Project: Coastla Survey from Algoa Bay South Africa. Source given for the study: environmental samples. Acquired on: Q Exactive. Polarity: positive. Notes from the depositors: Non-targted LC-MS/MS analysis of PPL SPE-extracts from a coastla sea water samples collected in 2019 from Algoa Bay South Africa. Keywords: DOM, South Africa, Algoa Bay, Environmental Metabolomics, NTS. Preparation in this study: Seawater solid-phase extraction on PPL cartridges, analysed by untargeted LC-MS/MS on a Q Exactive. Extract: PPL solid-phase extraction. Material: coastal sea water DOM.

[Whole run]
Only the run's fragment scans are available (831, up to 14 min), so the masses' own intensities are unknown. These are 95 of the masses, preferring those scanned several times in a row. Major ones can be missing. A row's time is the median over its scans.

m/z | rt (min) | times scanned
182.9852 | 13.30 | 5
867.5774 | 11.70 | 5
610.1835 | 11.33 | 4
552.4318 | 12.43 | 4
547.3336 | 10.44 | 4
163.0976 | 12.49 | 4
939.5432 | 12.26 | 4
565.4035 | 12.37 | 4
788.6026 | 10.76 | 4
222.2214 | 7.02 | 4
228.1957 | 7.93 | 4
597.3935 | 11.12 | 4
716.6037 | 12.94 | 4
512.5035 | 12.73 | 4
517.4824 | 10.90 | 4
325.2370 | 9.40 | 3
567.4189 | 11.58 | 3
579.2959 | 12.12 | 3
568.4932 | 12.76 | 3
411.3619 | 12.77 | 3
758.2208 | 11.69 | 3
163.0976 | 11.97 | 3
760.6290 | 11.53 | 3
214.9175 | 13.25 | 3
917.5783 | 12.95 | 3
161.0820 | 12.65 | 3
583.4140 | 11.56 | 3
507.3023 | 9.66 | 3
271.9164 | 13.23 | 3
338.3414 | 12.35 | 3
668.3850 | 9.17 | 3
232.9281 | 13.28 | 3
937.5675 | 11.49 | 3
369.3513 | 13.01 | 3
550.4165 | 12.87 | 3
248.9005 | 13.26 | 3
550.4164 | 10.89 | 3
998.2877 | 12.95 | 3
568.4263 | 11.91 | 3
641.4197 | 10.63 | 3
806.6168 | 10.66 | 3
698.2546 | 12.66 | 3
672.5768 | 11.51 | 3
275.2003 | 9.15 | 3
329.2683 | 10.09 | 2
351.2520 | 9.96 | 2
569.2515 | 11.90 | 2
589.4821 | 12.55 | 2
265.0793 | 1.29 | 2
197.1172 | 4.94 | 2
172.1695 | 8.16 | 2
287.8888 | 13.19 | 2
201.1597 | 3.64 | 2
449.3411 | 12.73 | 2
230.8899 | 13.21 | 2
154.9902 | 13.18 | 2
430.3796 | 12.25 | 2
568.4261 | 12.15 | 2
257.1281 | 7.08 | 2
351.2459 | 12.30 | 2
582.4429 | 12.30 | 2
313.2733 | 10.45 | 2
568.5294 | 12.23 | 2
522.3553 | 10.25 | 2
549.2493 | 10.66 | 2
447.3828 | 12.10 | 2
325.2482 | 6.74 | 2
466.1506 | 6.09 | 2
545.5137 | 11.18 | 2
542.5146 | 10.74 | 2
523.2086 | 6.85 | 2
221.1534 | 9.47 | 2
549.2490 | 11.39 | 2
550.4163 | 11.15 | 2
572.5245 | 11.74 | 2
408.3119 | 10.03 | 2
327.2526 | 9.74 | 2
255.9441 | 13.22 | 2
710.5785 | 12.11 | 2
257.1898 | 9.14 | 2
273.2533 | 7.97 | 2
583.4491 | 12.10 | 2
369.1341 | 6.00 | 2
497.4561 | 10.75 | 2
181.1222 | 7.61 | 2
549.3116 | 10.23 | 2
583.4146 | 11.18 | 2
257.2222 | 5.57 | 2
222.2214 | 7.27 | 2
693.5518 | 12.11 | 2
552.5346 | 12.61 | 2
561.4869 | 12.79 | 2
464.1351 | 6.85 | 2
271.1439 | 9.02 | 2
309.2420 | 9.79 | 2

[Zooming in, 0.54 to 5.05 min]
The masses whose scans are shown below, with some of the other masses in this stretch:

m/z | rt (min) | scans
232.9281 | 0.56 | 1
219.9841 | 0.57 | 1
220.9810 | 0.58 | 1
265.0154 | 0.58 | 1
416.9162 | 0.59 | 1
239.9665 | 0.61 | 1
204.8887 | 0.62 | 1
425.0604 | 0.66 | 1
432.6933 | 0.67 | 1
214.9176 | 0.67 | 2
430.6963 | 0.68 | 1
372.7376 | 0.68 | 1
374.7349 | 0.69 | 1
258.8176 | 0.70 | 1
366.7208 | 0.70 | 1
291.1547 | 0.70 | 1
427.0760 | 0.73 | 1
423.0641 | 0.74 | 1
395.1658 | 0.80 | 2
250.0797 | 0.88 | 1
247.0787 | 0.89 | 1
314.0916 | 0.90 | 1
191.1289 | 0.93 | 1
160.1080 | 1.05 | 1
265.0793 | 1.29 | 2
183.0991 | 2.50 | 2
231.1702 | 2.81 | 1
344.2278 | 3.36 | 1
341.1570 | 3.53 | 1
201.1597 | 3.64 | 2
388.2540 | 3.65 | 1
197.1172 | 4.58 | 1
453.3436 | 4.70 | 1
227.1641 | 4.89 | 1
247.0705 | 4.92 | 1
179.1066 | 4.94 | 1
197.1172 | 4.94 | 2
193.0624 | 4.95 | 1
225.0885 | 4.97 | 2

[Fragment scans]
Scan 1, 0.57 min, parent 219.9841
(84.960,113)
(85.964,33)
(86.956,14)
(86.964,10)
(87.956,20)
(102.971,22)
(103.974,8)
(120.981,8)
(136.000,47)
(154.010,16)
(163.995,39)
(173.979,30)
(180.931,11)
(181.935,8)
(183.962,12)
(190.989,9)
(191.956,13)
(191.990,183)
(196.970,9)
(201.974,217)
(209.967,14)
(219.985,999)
Losses from the precursor: H2O to 201.974, CO to 191.990, CH2O2 to 173.979. Formula: undetermined. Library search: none.

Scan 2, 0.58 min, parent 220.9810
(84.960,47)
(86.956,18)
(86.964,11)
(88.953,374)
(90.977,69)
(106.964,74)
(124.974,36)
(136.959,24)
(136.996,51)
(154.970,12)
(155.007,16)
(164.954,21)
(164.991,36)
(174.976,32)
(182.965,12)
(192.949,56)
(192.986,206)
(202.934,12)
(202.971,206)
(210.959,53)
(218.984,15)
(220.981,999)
Reads as inorganic or metal-containing ion. Confidence 0.80.

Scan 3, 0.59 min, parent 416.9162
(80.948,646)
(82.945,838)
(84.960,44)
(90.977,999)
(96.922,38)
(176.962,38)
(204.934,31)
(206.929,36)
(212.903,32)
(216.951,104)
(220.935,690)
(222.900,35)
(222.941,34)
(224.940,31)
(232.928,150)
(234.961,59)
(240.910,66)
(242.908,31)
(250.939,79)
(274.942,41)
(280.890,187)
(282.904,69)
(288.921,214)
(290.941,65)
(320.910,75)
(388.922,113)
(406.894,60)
Reads as inorganic or metal-containing ion. Confidence 0.80.

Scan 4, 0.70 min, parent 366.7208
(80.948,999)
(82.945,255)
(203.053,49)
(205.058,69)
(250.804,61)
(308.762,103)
Reads as inorganic or metal-containing ion. Confidence 0.80.

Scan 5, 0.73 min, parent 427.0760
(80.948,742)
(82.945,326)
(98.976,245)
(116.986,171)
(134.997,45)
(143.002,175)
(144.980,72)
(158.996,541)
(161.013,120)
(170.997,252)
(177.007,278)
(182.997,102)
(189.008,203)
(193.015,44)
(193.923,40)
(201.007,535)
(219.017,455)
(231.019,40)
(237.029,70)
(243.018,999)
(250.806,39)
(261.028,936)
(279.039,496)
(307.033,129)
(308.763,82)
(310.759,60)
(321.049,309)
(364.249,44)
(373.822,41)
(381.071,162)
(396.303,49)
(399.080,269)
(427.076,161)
Reads as metal adduct ion. Confidence 0.58.

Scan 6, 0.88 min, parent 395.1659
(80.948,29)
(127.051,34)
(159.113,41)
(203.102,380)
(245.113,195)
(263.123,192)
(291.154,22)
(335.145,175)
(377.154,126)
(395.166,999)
Losses from the precursor: C2H4O2 to 335.145. Small ions: 127.051 C5H7N2O2+. Candidate ion formulas, none certain: C16H23N6O6+, score 0.10. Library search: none.

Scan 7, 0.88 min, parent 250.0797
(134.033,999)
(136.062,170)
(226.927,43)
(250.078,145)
Ion C9H13N3NaO4+, likely [M+Na]+ of C9H13N3O4; structure open. Confidence 0.86.
Structure candidates for C9H13N3O4 [M+Na]+, most likely first:
- Deoxycytidine, N=c1ccn(C2CC(O)C(CO)O2)c(O)n1 (0.15)
- something else (0.85)
Peak assignments:
- 134.033 C4H5N3NaO+ (loss of C5H8O3)
- 250.078 C9H13N3NaO4+ precursor

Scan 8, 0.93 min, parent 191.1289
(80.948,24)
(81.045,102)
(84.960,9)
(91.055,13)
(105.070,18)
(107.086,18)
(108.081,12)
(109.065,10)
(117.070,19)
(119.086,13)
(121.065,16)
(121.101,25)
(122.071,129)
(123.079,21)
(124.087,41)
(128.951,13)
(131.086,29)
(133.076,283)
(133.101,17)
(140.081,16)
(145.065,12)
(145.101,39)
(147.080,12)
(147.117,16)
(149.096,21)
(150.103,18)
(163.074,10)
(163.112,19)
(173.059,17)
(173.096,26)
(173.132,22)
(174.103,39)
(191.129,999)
The ion is C10H15N4+. Confidence 0.96.
Peak assignments:
- 81.045 C4H5N2+ (loss of C6H10N2)
- 91.055 C7H7+ (loss of C3H8N4)
- 105.070 C8H9+ (loss of C2H6N4)
- 107.086 C8H11+ (loss of C2H4N4)
- 108.081 C7H10N+ (loss of C3H5N3)
- 122.071 C6H8N3+ (loss of C4H7N)
- 124.087 C6H10N3+ (loss of C4H5N)
- 133.076 C8H9N2+ (loss of C2H6N2)
- 150.103 C8H12N3+ (loss of C2H3N)
- 174.103 C10H12N3+ (loss of NH3)
- 191.129 C10H15N4+ precursor

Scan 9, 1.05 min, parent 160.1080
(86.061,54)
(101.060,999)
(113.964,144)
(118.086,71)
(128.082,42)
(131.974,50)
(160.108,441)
Ion C6H14N3O2+, likely [M+H]+ of C6H13N3O2; structure open. Confidence 0.99.
Structure candidates for C6H13N3O2 [M+H]+, most likely first:
- Guanidinobutyric acid methyl ester, COC(=O)CCCNC(=N)N (0.37)
- delta-guanidinovaleric acid, N=C(N)NCCCCC(=O)O (0.07)
- something else (0.56)
Peak assignments:
- 86.061 C4H8NO+ (loss of C2H6N2O)
- 101.060 C5H9O2+ (loss of CH5N3)
- 118.086 C5H12NO2+ (loss of CH2N2)
- 128.082 C5H10N3O+ (loss of CH4O)
- 160.108 C6H14N3O2+ precursor

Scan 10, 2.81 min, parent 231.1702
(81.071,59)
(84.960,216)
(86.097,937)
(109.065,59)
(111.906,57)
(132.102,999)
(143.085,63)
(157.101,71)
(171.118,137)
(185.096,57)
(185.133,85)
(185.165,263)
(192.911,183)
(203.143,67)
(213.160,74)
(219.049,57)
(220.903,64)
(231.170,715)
Ion C11H23N2O3+, likely [M+H]+ of C11H22N2O3; structure open. Confidence 0.96.
Structure candidates for C11H22N2O3 [M+H]+, most likely first:
- Valylleucine, CC(C)CC(NC(=O)C(N)C(C)C)C(=O)O (0.06)
- ValylIsoleucine, CCC(C)C(NC(=O)C(N)C(C)C)C(=O)O (0.06)
- something else (0.88)
Peak assignments:
- 81.071 C6H9+ (loss of C5H14N2O3)
- 86.097 C5H12N+ (loss of C6H11NO3)
- 109.065 C7H9O+
- 132.102 C6H14NO2+ (loss of C5H9NO)
- 185.165 C10H21N2O+ (loss of CH2O2)
- 213.160 C11H21N2O2+ (loss of H2O)
- 231.170 C11H23N2O3+ precursor

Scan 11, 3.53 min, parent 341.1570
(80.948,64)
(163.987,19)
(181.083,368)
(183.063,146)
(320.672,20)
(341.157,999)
The ion is C15H26NaO7+. Confidence 0.92.
Peak assignments:
- 181.083 C8H14NaO3+ (loss of C7H12O4)
- 183.063 C7H12NaO4+ (loss of C8H14O3)
- 341.157 C15H26NaO7+ precursor

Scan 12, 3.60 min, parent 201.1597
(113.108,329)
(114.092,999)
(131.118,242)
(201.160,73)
Ion C10H21N2O2+, likely [M+H]+ of C10H20N2O2; structure open. Confidence 0.98.
Peak assignments:
- 113.108 C6H13N2+ (loss of C4H8O2)
- 114.092 C6H12NO+ (loss of C4H9NO)
- 131.118 C6H15N2O+ (loss of C4H6O)
- 201.160 C10H21N2O2+ precursor

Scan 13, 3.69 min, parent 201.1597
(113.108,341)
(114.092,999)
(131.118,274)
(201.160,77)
Ion C10H21N2O2+, likely [M+H]+ of C10H20N2O2; structure open. Confidence 0.98.
Peak assignments:
- 113.108 C6H13N2+ (loss of C4H8O2)
- 114.092 C6H12NO+ (loss of C4H9NO)
- 131.118 C6H15N2O+ (loss of C4H6O)
- 201.160 C10H21N2O2+ precursor

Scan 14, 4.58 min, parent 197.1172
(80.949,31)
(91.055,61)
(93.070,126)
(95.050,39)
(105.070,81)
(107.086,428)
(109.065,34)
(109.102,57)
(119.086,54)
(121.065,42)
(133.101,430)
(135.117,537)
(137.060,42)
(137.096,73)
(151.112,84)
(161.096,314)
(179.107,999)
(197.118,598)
Putatively Loliolide (C11H16O3, [M+H]+): O1C(=O)C=C2C(C)(C)CC(O)CC12C Regioisomers cannot be ruled out by MS2.
Peak assignments:
- 91.055 C7H7+ (loss of C4H10O3)
- 93.070 C7H9+ (loss of C4H8O3)
- 95.050 C6H7O+ (loss of C5H10O2)
- 105.070 C8H9+ (loss of C3H8O3)
- 107.086 C8H11+ (loss of C3H6O3)
- 109.065 C7H9O+ (loss of C4H8O2)
- 109.102 C8H13+ (loss of C3H4O3)
- 119.086 C9H11+ (loss of C2H6O3)
- 121.065 C8H9O+ (loss of C3H8O2)
- 133.101 C10H13+ (loss of CH2O2 + H2O)
- 135.117 C10H15+ (loss of CH2O3)
- 137.060 C8H9O2+ (loss of C3H8O)
- 137.096 C9H13O+ (loss of C2H4O2)
- 151.112 C10H15O+ (loss of CH2O2)
- 161.096 C11H13O+ (loss of 2 H2O)
- 179.107 C11H15O2+ (loss of H2O)
- 197.118 C11H17O3+ precursor

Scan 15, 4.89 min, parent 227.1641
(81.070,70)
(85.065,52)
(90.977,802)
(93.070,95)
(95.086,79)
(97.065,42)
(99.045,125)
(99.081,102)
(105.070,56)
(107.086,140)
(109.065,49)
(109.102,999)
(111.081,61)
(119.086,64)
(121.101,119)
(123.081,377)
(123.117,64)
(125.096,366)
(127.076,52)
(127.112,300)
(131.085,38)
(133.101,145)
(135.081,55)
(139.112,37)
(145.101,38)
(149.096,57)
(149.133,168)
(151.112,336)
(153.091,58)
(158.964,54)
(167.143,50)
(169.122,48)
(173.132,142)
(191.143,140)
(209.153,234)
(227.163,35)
Ion C13H23O3+, likely [M+H]+ of C13H22O3; structure open. Confidence 0.92.
Peak assignments:
- 81.070 C6H9+ (loss of C7H14O3)
- 85.065 C5H9O+ (loss of C8H14O2)
- 93.070 C7H9+ (loss of C6H14O3)
- 95.086 C7H11+ (loss of C6H12O3)
- 97.065 C6H9O+ (loss of C7H14O2)
- 99.045 C5H7O2+ (loss of C8H16O)
- 99.081 C6H11O+ (loss of C7H12O2)
- 105.070 C8H9+
- 107.086 C8H11+ (loss of C5H12O3)
- 109.065 C7H9O+ (loss of C6H14O2)
- 109.102 C8H13+ (loss of C5H10O3)
- 111.081 C7H11O+ (loss of C6H12O2)
- 119.086 C9H11+
- 123.081 C8H11O+ (loss of C5H12O2)
- 123.117 C9H15+ (loss of C4H8O3)
- 125.096 C8H13O+ (loss of C5H10O2)
- 127.076 C7H11O2+ (loss of C6H12O)
- 127.112 C8H15O+ (loss of C5H8O2)
- 133.101 C10H13+
- 149.096 C10H13O+
- 149.133 C11H17+ (loss of C2H6O3)
- 151.112 C10H15O+ (loss of C3H8O2)
- 153.091 C9H13O2+ (loss of C4H10O)
- 167.143 C11H19O+ (loss of C2H4O2)
- 169.122 C10H17O2+ (loss of C3H6O)
- 173.132 C13H17+ (loss of 3 H2O)
- 191.143 C13H19O+ (loss of 2 H2O)
- 209.153 C13H21O2+ (loss of H2O)
- 227.163 C13H23O3+ precursor

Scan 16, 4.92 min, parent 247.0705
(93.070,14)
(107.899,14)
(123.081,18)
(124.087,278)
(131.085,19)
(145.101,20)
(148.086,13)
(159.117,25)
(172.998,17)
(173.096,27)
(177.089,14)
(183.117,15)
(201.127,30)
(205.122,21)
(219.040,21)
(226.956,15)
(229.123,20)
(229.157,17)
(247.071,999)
Ion C8H17NaO5P+, likely [M+Na]+ of C8H17O5P; structure open. Another ion of the same compound would help confirm this. Confidence 0.92.
Peak assignments:
- 93.070 C7H9+
- 123.081 C8H11O+
- 172.998 C4H7NaO4P+ (loss of C4H10O)
- 219.040 C6H13NaO5P+ (loss of C2H4)
- 247.071 C8H17NaO5P+ precursor

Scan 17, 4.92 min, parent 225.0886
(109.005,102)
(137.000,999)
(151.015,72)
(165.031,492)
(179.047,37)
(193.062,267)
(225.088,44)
Comes out with scan 16, and the two masses fit one molecule, C8H17O5P, as [M+Na]+ there and [M+H]+ here. So this ion is probably C8H18O5P+.
Structure candidates for C8H17O5P [M+H]+, most likely first:
- methyl 3-diethoxyphosphorylpropanoate, CCOP(=O)(CCC(=O)OC)OCC (0.17)
- 1-diethoxyphosphoryl-3-methoxypropan-2-one, CCOP(=O)(CC(=O)COC)OCC (0.06)
- something else (0.77)
Peak assignments:
- 109.005 C2H6O3P+ (loss of C6H12O2)
- 137.000 C3H6O4P+ (loss of C5H12O)
- 151.015 C4H8O4P+ (loss of C4H10O)
- 165.031 C5H10O4P+ (loss of C3H8O)
- 193.062 C7H14O4P+ (loss of CH4O)
- 225.088 C8H18O5P+ precursor

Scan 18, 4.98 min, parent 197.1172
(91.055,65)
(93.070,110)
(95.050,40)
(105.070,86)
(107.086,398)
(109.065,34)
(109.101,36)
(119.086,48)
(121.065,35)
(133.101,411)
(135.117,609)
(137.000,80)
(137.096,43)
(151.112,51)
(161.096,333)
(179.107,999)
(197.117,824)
C11H16O3, seen as [M+H]+. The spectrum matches Loliolide, CC1(C)CC(O)CC2(C)OC(=O)C=C12 (MSI level 2). A positional isomer or stereoisomer could give the same spectrum.
Peak assignments:
- 91.055 C7H7+ (loss of C4H10O3)
- 93.070 C7H9+ (loss of C4H8O3)
- 95.050 C6H7O+ (loss of C5H10O2)
- 105.070 C8H9+ (loss of C3H8O3)
- 107.086 C8H11+ (loss of C3H6O3)
- 109.065 C7H9O+ (loss of C4H8O2)
- 109.101 C8H13+ (loss of C3H4O3)
- 119.086 C9H11+ (loss of C2H6O3)
- 121.065 C8H9O+ (loss of C3H8O2)
- 133.101 C10H13+ (loss of CH2O2 + H2O)
- 135.117 C10H15+ (loss of CH2O3)
- 137.096 C9H13O+ (loss of C2H4O2)
- 151.112 C10H15O+ (loss of CH2O2)
- 161.096 C11H13O+ (loss of 2 H2O)
- 179.107 C11H15O2+ (loss of H2O)
- 197.117 C11H17O3+ precursor

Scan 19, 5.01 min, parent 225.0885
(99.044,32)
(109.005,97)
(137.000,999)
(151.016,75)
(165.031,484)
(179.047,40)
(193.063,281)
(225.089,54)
Comes out with scan 16, and together they fit one molecule, C8H17O5P, as [M+Na]+ there and [M+H]+ here. So this ion is probably C8H18O5P+.
Structure candidates for C8H17O5P [M+H]+, most likely first:
- methyl 3-diethoxyphosphorylpropanoate, CCOP(=O)(CCC(=O)OC)OCC (0.17)
- 1-diethoxyphosphoryl-3-methoxypropan-2-one, CCOP(=O)(CC(=O)COC)OCC (0.06)
- something else (0.77)
Peak assignments:
- 109.005 C2H6O3P+ (loss of C6H12O2)
- 137.000 C3H6O4P+ (loss of C5H12O)
- 151.016 C4H8O4P+ (loss of C4H10O)
- 165.031 C5H10O4P+ (loss of C3H8O)
- 179.047 C6H12O4P+ (loss of C2H6O)
- 193.063 C7H14O4P+ (loss of CH4O)
- 225.089 C8H18O5P+ precursor

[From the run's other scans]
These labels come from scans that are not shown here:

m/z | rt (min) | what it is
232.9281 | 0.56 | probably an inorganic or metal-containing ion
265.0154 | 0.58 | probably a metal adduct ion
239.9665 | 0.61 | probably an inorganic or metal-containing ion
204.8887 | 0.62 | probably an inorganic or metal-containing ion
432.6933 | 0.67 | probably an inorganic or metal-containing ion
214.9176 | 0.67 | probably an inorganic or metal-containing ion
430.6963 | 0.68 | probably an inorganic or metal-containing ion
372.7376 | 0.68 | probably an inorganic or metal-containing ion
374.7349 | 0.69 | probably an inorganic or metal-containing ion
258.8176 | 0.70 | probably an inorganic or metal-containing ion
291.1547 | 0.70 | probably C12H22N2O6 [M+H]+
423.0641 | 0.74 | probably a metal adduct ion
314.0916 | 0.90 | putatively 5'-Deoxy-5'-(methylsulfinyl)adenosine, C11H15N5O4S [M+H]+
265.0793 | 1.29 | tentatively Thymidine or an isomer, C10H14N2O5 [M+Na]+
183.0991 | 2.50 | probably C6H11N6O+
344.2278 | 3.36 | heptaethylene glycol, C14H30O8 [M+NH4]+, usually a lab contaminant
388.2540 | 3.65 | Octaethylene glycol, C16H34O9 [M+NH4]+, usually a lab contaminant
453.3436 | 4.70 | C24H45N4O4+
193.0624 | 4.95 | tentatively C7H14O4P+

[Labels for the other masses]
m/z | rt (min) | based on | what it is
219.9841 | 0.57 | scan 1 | unlabelled
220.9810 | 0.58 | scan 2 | probably an inorganic or metal-containing ion
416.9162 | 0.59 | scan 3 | probably an inorganic or metal-containing ion
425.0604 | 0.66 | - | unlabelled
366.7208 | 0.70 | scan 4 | probably an inorganic or metal-containing ion
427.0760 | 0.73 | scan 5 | probably a metal adduct ion
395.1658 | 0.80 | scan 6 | unlabelled
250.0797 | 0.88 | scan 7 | probably C9H13N3O4 [M+Na]+
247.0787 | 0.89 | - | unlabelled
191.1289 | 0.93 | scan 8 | C10H15N4+
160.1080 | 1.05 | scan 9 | probably C6H13N3O2 [M+H]+
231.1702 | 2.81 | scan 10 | probably C11H22N2O3 [M+H]+
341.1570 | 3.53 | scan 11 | C15H26NaO7+
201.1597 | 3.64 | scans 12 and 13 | probably C10H20N2O2 [M+H]+
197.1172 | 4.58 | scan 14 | putatively Loliolide, C11H16O3 [M+H]+
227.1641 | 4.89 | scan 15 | probably C13H22O3 [M+H]+
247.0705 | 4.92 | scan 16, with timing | probably [M+Na]+ of the molecule that gives 225.0885 (C8H17O5P)
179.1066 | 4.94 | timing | probably [M+H-H2O]+ of the molecule that gives 197.1172 (putatively Loliolide)
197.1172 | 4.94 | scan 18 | putatively Loliolide, C11H16O3 [M+H]+
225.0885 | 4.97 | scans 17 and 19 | probably C8H17O5P [M+H]+

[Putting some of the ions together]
- At 4.94 min, 2 masses probably come from one molecule, putatively Loliolide (C11H16O3): 197.1172 [M+H]+ and 179.1066 [M+H-H2O]+.
- At 4.97 min, 2 masses probably come from one molecule, C8H17O5P: 225.0885 [M+H]+ and 247.0705 [M+Na]+.